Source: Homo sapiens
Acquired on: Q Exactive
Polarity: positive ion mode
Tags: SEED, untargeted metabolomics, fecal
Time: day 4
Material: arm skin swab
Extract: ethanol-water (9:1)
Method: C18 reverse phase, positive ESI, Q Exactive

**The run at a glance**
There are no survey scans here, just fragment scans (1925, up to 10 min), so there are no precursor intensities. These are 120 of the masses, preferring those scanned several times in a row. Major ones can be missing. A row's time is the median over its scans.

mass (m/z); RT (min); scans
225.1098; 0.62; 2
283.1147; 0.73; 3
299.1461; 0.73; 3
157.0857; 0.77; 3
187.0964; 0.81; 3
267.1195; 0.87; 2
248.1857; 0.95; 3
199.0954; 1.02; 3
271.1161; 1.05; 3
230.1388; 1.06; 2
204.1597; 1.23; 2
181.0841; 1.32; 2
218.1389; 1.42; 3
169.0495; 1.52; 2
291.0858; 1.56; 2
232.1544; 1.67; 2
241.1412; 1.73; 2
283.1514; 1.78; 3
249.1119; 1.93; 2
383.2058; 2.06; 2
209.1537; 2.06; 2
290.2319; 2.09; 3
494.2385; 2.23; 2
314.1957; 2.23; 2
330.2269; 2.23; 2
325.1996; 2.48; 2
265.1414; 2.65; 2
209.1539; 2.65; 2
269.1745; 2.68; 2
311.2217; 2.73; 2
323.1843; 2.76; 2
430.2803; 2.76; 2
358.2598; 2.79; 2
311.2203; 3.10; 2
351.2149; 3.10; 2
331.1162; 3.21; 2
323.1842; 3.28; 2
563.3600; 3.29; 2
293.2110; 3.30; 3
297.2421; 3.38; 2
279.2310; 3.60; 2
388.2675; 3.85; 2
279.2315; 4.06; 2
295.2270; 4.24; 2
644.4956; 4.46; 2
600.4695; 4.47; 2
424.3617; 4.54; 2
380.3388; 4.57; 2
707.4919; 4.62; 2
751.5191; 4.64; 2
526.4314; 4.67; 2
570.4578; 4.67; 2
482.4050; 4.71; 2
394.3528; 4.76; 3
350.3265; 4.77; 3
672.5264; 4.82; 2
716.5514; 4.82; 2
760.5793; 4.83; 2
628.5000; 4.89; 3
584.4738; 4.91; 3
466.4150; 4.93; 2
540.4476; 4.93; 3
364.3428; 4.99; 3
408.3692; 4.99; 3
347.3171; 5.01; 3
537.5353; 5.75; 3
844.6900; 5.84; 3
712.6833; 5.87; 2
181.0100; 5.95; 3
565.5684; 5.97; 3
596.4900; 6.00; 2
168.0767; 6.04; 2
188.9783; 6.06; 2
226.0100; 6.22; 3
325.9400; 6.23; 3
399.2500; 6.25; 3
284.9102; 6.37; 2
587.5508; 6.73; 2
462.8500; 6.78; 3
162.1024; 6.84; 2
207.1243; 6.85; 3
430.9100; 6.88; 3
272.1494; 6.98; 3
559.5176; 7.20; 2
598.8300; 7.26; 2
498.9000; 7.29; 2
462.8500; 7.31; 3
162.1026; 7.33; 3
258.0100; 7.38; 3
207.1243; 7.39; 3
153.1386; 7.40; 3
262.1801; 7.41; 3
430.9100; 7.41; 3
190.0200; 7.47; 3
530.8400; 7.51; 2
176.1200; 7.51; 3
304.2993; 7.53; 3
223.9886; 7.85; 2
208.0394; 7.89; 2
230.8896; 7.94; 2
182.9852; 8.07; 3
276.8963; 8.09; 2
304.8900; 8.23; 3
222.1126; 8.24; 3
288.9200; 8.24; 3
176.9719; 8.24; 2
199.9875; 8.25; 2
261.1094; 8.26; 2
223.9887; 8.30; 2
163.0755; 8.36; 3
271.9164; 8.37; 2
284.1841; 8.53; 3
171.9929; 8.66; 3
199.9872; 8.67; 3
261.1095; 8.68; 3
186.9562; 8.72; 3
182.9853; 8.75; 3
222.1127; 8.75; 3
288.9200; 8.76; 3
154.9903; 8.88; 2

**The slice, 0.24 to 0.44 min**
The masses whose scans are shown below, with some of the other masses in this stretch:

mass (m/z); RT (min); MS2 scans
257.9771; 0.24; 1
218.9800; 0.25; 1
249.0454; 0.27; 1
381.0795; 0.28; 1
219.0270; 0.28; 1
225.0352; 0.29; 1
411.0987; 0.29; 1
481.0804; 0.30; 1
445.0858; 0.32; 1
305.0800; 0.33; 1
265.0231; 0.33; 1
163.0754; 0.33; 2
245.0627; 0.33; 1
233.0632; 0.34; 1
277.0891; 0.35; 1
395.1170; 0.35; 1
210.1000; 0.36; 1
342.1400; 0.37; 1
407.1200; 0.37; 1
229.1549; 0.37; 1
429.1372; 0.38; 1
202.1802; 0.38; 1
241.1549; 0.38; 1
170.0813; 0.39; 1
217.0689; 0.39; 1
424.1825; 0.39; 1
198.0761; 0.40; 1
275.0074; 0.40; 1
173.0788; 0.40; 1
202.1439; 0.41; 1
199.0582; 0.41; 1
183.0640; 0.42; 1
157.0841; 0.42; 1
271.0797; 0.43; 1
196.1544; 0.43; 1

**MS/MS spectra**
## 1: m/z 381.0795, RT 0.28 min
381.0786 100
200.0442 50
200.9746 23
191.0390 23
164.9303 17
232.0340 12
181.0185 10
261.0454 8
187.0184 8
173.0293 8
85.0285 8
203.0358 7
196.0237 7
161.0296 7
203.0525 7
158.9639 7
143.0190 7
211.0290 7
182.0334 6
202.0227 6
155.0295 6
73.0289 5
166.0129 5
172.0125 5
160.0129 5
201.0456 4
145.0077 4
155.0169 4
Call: Tentative composition C15H18NaO10+. This scan alone may not settle the call.

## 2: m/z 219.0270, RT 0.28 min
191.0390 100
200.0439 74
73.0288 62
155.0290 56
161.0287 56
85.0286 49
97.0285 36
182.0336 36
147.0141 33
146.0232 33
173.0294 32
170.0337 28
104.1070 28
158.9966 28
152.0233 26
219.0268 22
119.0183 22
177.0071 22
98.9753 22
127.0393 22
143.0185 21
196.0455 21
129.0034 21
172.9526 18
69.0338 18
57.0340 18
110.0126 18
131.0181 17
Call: Tentative composition C6H12KO6+. This scan alone may not settle the call. Some main peaks are unassigned, so the spectrum may be mixed.

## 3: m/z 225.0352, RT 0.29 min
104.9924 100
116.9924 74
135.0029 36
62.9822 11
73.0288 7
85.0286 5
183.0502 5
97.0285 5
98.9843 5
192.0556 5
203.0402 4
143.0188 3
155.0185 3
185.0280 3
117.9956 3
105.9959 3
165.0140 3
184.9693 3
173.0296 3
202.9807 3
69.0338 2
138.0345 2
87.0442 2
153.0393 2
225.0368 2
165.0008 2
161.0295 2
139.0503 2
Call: Neutral losses: C6H10O5 to 62.9822.

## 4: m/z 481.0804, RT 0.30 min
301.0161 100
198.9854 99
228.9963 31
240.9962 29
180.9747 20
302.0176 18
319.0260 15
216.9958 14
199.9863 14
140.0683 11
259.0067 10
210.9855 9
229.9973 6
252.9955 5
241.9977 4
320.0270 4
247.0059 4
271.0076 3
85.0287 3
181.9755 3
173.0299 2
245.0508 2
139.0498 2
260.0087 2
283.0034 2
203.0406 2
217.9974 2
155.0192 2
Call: Neutral losses: C6H10O5 to 319.0260, C6H12O6 to 301.0161.

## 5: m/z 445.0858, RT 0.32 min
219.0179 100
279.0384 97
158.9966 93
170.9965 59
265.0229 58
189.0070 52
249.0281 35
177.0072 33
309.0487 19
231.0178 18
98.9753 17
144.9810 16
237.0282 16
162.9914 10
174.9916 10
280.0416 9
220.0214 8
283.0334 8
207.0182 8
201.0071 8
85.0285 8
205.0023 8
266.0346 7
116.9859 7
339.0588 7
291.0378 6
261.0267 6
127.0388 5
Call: Neutral losses: C6H12O6 to 265.0229. Small ions: 85.0285 C4H5O2+. Formula candidates: C11H27O14P2+ 0.09.

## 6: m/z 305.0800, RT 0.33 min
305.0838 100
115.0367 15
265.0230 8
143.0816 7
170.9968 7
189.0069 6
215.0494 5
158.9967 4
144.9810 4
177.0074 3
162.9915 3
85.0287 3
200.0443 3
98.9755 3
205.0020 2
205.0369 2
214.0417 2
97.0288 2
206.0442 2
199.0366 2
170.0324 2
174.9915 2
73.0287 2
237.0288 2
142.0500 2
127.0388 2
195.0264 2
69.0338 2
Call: Small ions: 143.0816 C6H11N2O2+, 142.0500 C6H8NO3+, 97.0288 C5H5O2+, 85.0287 C4H5O2+, 73.0287 C3H5O2+, 69.0338 C4H5O+.

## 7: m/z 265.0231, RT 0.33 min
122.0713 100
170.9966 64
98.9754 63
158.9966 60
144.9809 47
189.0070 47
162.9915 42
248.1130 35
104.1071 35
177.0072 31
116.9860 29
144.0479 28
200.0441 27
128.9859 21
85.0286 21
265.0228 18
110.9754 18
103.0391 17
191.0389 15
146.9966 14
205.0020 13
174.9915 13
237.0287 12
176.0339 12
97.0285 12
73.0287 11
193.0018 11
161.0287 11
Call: Probably not a sample metabolite as such: calcium adduct ion, CaC7H13O8+.

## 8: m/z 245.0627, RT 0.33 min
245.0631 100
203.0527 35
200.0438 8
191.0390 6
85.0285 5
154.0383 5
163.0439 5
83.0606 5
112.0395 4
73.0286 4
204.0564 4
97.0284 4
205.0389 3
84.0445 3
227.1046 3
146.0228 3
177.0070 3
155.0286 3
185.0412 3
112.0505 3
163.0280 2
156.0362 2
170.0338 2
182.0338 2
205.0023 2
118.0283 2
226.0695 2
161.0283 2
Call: C8H14NaO7+; most likely C8H14O7 as [M+Na]+. No structure assigned. This scan alone may not settle the call.
Peaks: 245.0631 C8H14NaO7+ (precursor); 203.0527 C6H12NaO6+ (loss of C2H2O); 185.0412 C6H10NaO5+ (loss of C2H4O2); 97.0284 C5H5O2+; 85.0285 C4H5O2+ (loss of C4H9NaO5); 73.0286 C3H5O2+ (loss of C5H9NaO5)

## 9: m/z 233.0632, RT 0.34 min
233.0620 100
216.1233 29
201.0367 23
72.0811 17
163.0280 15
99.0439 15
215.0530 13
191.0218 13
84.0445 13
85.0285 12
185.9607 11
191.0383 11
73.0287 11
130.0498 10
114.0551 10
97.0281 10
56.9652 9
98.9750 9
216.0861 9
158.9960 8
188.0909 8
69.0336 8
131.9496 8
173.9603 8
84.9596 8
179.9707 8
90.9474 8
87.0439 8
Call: The ion is C7H14NaO7+. This scan alone may not settle the call.

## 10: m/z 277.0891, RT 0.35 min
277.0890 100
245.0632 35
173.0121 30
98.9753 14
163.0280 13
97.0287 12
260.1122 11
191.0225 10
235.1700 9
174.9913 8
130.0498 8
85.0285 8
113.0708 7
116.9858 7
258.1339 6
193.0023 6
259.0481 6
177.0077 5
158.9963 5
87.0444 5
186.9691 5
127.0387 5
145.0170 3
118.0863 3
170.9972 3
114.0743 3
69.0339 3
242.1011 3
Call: Reads as metal adduct ion.

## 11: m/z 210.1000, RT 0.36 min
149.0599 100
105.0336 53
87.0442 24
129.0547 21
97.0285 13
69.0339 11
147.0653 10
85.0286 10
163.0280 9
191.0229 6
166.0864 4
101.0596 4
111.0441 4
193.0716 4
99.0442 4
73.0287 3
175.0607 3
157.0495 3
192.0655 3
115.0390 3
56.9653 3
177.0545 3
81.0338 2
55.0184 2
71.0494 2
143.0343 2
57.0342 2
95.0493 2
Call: Small ions: 87.0442 C4H7O2+.

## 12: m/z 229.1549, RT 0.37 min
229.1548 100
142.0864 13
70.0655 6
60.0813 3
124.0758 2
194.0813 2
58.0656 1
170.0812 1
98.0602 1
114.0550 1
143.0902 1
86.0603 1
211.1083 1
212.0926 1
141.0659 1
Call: [M]+ of C11H21N2O3; best candidate, uncertain: Tmap, CC(C(=O)N1CCCC1C(=O)[O-])[N+](C)(C)C. Likely class: Carboxylic acids and derivatives.
Peaks: 229.1548 C11H21N2O3+ (precursor); 170.0812 C8H12NO3+ (loss of C3H9N); 142.0864 C7H12NO2+ (loss of C4H9NO); 141.0659 C6H9N2O2+ (loss of C5H12O); 124.0758 C7H10NO+ (loss of C4H11NO2); 114.0550 C5H8NO2+ (loss of C6H13NO); 98.0602 C5H8NO+ (loss of C6H13NO2); 86.0603 C4H8NO+ (loss of C7H13NO2); 70.0655 C4H8N+ (loss of C7H13NO3); 60.0813 C3H10N+ (loss of C8H11NO3); 58.0656 C3H8N+ (loss of C8H13NO3)
Chance of each structure for C11H20N2O3 [M]+: Tmap, CC(C(=O)N1CCCC1C(=O)[O-])[N+](C)(C)C 0.70; other 0.30

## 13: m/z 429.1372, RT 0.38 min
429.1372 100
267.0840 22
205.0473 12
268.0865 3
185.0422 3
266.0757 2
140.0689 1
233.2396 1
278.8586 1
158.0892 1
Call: Tentatively COc1cc(C(O)C(O)CO)cc(OC)c1OC1OC(CO)C(O)C(O)C1O or a related isomer (C17H26O11, [M+Na]+). Likely class: Organooxygen compounds.
Peaks: 429.1372 C17H26NaO11+ (precursor); 267.0840 C11H16NaO6+ (loss of C6H10O5); 266.0757 C11H15NaO6+•; 205.0473 C9H10NaO4+; 185.0422 C6H10NaO5+

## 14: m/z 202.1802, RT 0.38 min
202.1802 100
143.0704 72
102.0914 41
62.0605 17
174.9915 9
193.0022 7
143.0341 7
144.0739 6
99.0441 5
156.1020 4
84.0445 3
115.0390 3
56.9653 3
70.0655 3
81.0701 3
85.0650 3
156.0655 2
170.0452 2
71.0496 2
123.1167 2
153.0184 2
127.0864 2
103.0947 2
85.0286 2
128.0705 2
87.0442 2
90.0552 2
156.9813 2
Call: C11H24NO2+; most likely C11H23NO2 as [M+H]+. No structure assigned.

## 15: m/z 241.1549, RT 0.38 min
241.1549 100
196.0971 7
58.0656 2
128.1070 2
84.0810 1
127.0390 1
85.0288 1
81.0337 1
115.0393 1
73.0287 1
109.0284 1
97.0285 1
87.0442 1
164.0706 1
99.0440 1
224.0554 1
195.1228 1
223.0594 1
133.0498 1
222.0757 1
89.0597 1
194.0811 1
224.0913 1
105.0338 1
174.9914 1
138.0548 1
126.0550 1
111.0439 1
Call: Tentative composition C12H21N2O3+.
Peaks: 241.1549 C12H21N2O3+ (precursor); 196.0971 C10H14NO3+ (loss of C2H7N); 164.0706 C9H10NO2+; 138.0548 C7H8NO2+ (loss of C5H13NO); 128.1070 C7H14NO+ (loss of C5H7NO2); 127.0390 C6H7O3+ (loss of C6H14N2); 126.0550 C6H8NO2+ (loss of C6H13NO); 115.0393 C5H7O3+ (loss of C7H14N2); 111.0439 C6H7O2+ (loss of C6H14N2O); 109.0284 C6H5O2+ (loss of C6H16N2O); 105.0338 C7H5O+; 99.0440 C5H7O2+ (loss of C7H14N2O); 97.0285 C5H5O2+ (loss of C7H16N2O); 87.0442 C4H7O2+ (loss of C8H14N2O); 85.0288 C4H5O2+ (loss of C8H16N2O); 84.0810 C5H10N+ (loss of C7H11NO3); 81.0337 C5H5O+ (loss of C7H16N2O2); 73.0287 C3H5O2+ (loss of C9H16N2O); 58.0656 C3H8N+ (loss of C9H13NO3)

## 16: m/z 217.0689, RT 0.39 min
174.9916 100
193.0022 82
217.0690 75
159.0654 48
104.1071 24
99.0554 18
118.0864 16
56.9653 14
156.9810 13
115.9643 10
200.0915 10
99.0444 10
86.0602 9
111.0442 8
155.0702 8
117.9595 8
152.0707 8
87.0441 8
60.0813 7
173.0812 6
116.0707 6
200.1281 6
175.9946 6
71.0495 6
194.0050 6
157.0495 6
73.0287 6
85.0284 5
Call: The ion is C7H14NaO6+. This scan alone may not settle the call. Some main peaks are unassigned, so the spectrum may be mixed.

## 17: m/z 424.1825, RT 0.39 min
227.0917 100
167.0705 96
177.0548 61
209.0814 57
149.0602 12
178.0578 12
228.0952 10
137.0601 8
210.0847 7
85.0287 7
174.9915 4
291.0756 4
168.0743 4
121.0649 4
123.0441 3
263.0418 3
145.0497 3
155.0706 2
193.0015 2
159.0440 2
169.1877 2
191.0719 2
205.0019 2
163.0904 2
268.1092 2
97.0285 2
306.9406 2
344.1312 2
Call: Appears at about the same time as scan 13, and together they fit one molecule, C17H26O11, as [M+Na]+ there and [M+NH4]+ here. That would make the ion C17H30NO11+.
Peaks: 227.0917 C11H15O5+ (loss of C6H15NO6); 209.0814 C11H13O4+; 177.0548 C10H9O3+; 167.0705 C9H11O3+; 149.0602 C9H9O2+; 137.0601 C8H9O2+; 85.0287 C4H5O2+
Chance of each structure for C17H26O11 [M+NH4]+: COc1cc(C(O)C(O)CO)cc(OC)c1OC1OC(CO)C(O)C(O)C1O 0.15; COc1cc(C(O)C(CO)OC2OC(CO)C(O)C(O)C2O)cc(OC)c1O 0.13; COc1cc(C(OC2OC(CO)C(O)C(O)C2O)C(O)CO)cc(OC)c1O 0.12; COc1cc(C(O)C(O)COC2OC(CO)C(O)C(O)C2O)cc(OC)c1O 0.03; other 0.57

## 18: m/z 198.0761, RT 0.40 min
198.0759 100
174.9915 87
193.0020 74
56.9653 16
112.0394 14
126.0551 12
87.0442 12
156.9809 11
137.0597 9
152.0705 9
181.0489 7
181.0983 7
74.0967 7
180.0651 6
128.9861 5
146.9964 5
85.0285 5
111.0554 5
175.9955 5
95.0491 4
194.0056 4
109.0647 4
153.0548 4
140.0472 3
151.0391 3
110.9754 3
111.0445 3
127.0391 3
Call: Probably not a sample metabolite as such: calcium adduct ion, CaC3H16N3O4+.

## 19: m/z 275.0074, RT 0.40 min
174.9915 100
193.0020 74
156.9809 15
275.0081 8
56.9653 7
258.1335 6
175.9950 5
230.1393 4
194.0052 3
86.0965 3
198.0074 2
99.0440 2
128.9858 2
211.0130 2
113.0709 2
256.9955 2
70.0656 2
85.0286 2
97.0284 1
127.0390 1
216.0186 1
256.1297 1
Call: Reads as metal adduct ion.

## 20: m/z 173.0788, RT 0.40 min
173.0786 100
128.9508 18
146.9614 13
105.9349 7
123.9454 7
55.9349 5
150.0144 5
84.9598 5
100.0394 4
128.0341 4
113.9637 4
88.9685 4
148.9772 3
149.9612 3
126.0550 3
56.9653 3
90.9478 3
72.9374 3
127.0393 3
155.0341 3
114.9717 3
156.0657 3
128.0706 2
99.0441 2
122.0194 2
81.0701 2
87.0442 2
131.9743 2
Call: Tentative composition C6H14NaO4+. This scan alone may not settle the call.

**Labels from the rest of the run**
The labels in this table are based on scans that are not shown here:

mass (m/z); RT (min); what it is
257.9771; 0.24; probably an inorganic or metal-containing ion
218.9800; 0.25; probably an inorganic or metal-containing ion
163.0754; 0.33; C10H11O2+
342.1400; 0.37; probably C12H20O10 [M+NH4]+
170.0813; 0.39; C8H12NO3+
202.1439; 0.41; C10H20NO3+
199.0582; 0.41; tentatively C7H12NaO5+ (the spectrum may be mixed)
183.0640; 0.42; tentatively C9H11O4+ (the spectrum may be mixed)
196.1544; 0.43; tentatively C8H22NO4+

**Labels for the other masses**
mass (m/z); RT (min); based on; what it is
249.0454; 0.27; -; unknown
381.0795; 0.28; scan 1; tentatively C15H18NaO10+
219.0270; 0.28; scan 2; tentatively C6H12KO6+ (the spectrum may be mixed)
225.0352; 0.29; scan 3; unknown
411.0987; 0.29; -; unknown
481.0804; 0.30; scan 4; unknown
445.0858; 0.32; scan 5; unknown
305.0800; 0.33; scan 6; unknown
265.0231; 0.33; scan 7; probably a calcium adduct ion
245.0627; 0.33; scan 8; probably C8H14O7 [M+Na]+
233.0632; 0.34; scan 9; probably C7H14NaO7+
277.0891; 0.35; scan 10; probably a metal adduct ion
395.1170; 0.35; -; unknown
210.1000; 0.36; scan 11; unknown
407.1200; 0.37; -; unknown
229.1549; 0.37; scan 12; tentatively Tmap, C11H21N2O3 [M]+
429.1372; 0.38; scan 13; tentatively COc1cc(C(O)C(O)CO)cc(OC)c1OC1OC(CO)C(O)C(O)C1O or an isomer, C17H26O11 [M+Na]+
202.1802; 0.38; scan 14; probably C11H23NO2 [M+H]+
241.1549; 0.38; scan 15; tentatively C12H21N2O3+
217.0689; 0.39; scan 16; probably C7H14NaO6+ (the spectrum may be mixed)
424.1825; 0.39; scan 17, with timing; probably [M+NH4]+ of the molecule that gives 429.1372 (C17H26O11)
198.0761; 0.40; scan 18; probably a calcium adduct ion
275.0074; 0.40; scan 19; probably a metal adduct ion
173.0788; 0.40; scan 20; tentatively C6H14NaO4+
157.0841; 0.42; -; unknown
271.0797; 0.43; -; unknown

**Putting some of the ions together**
- At 0.38 min, 2 masses probably come from one molecule, tentatively COc1cc(C(O)C(O)CO)cc(OC)c1OC1OC(CO)C(O)C(O)C1O or an isomer (C17H26O11): 429.1372 [M+Na]+ and 424.1825 [M+NH4]+.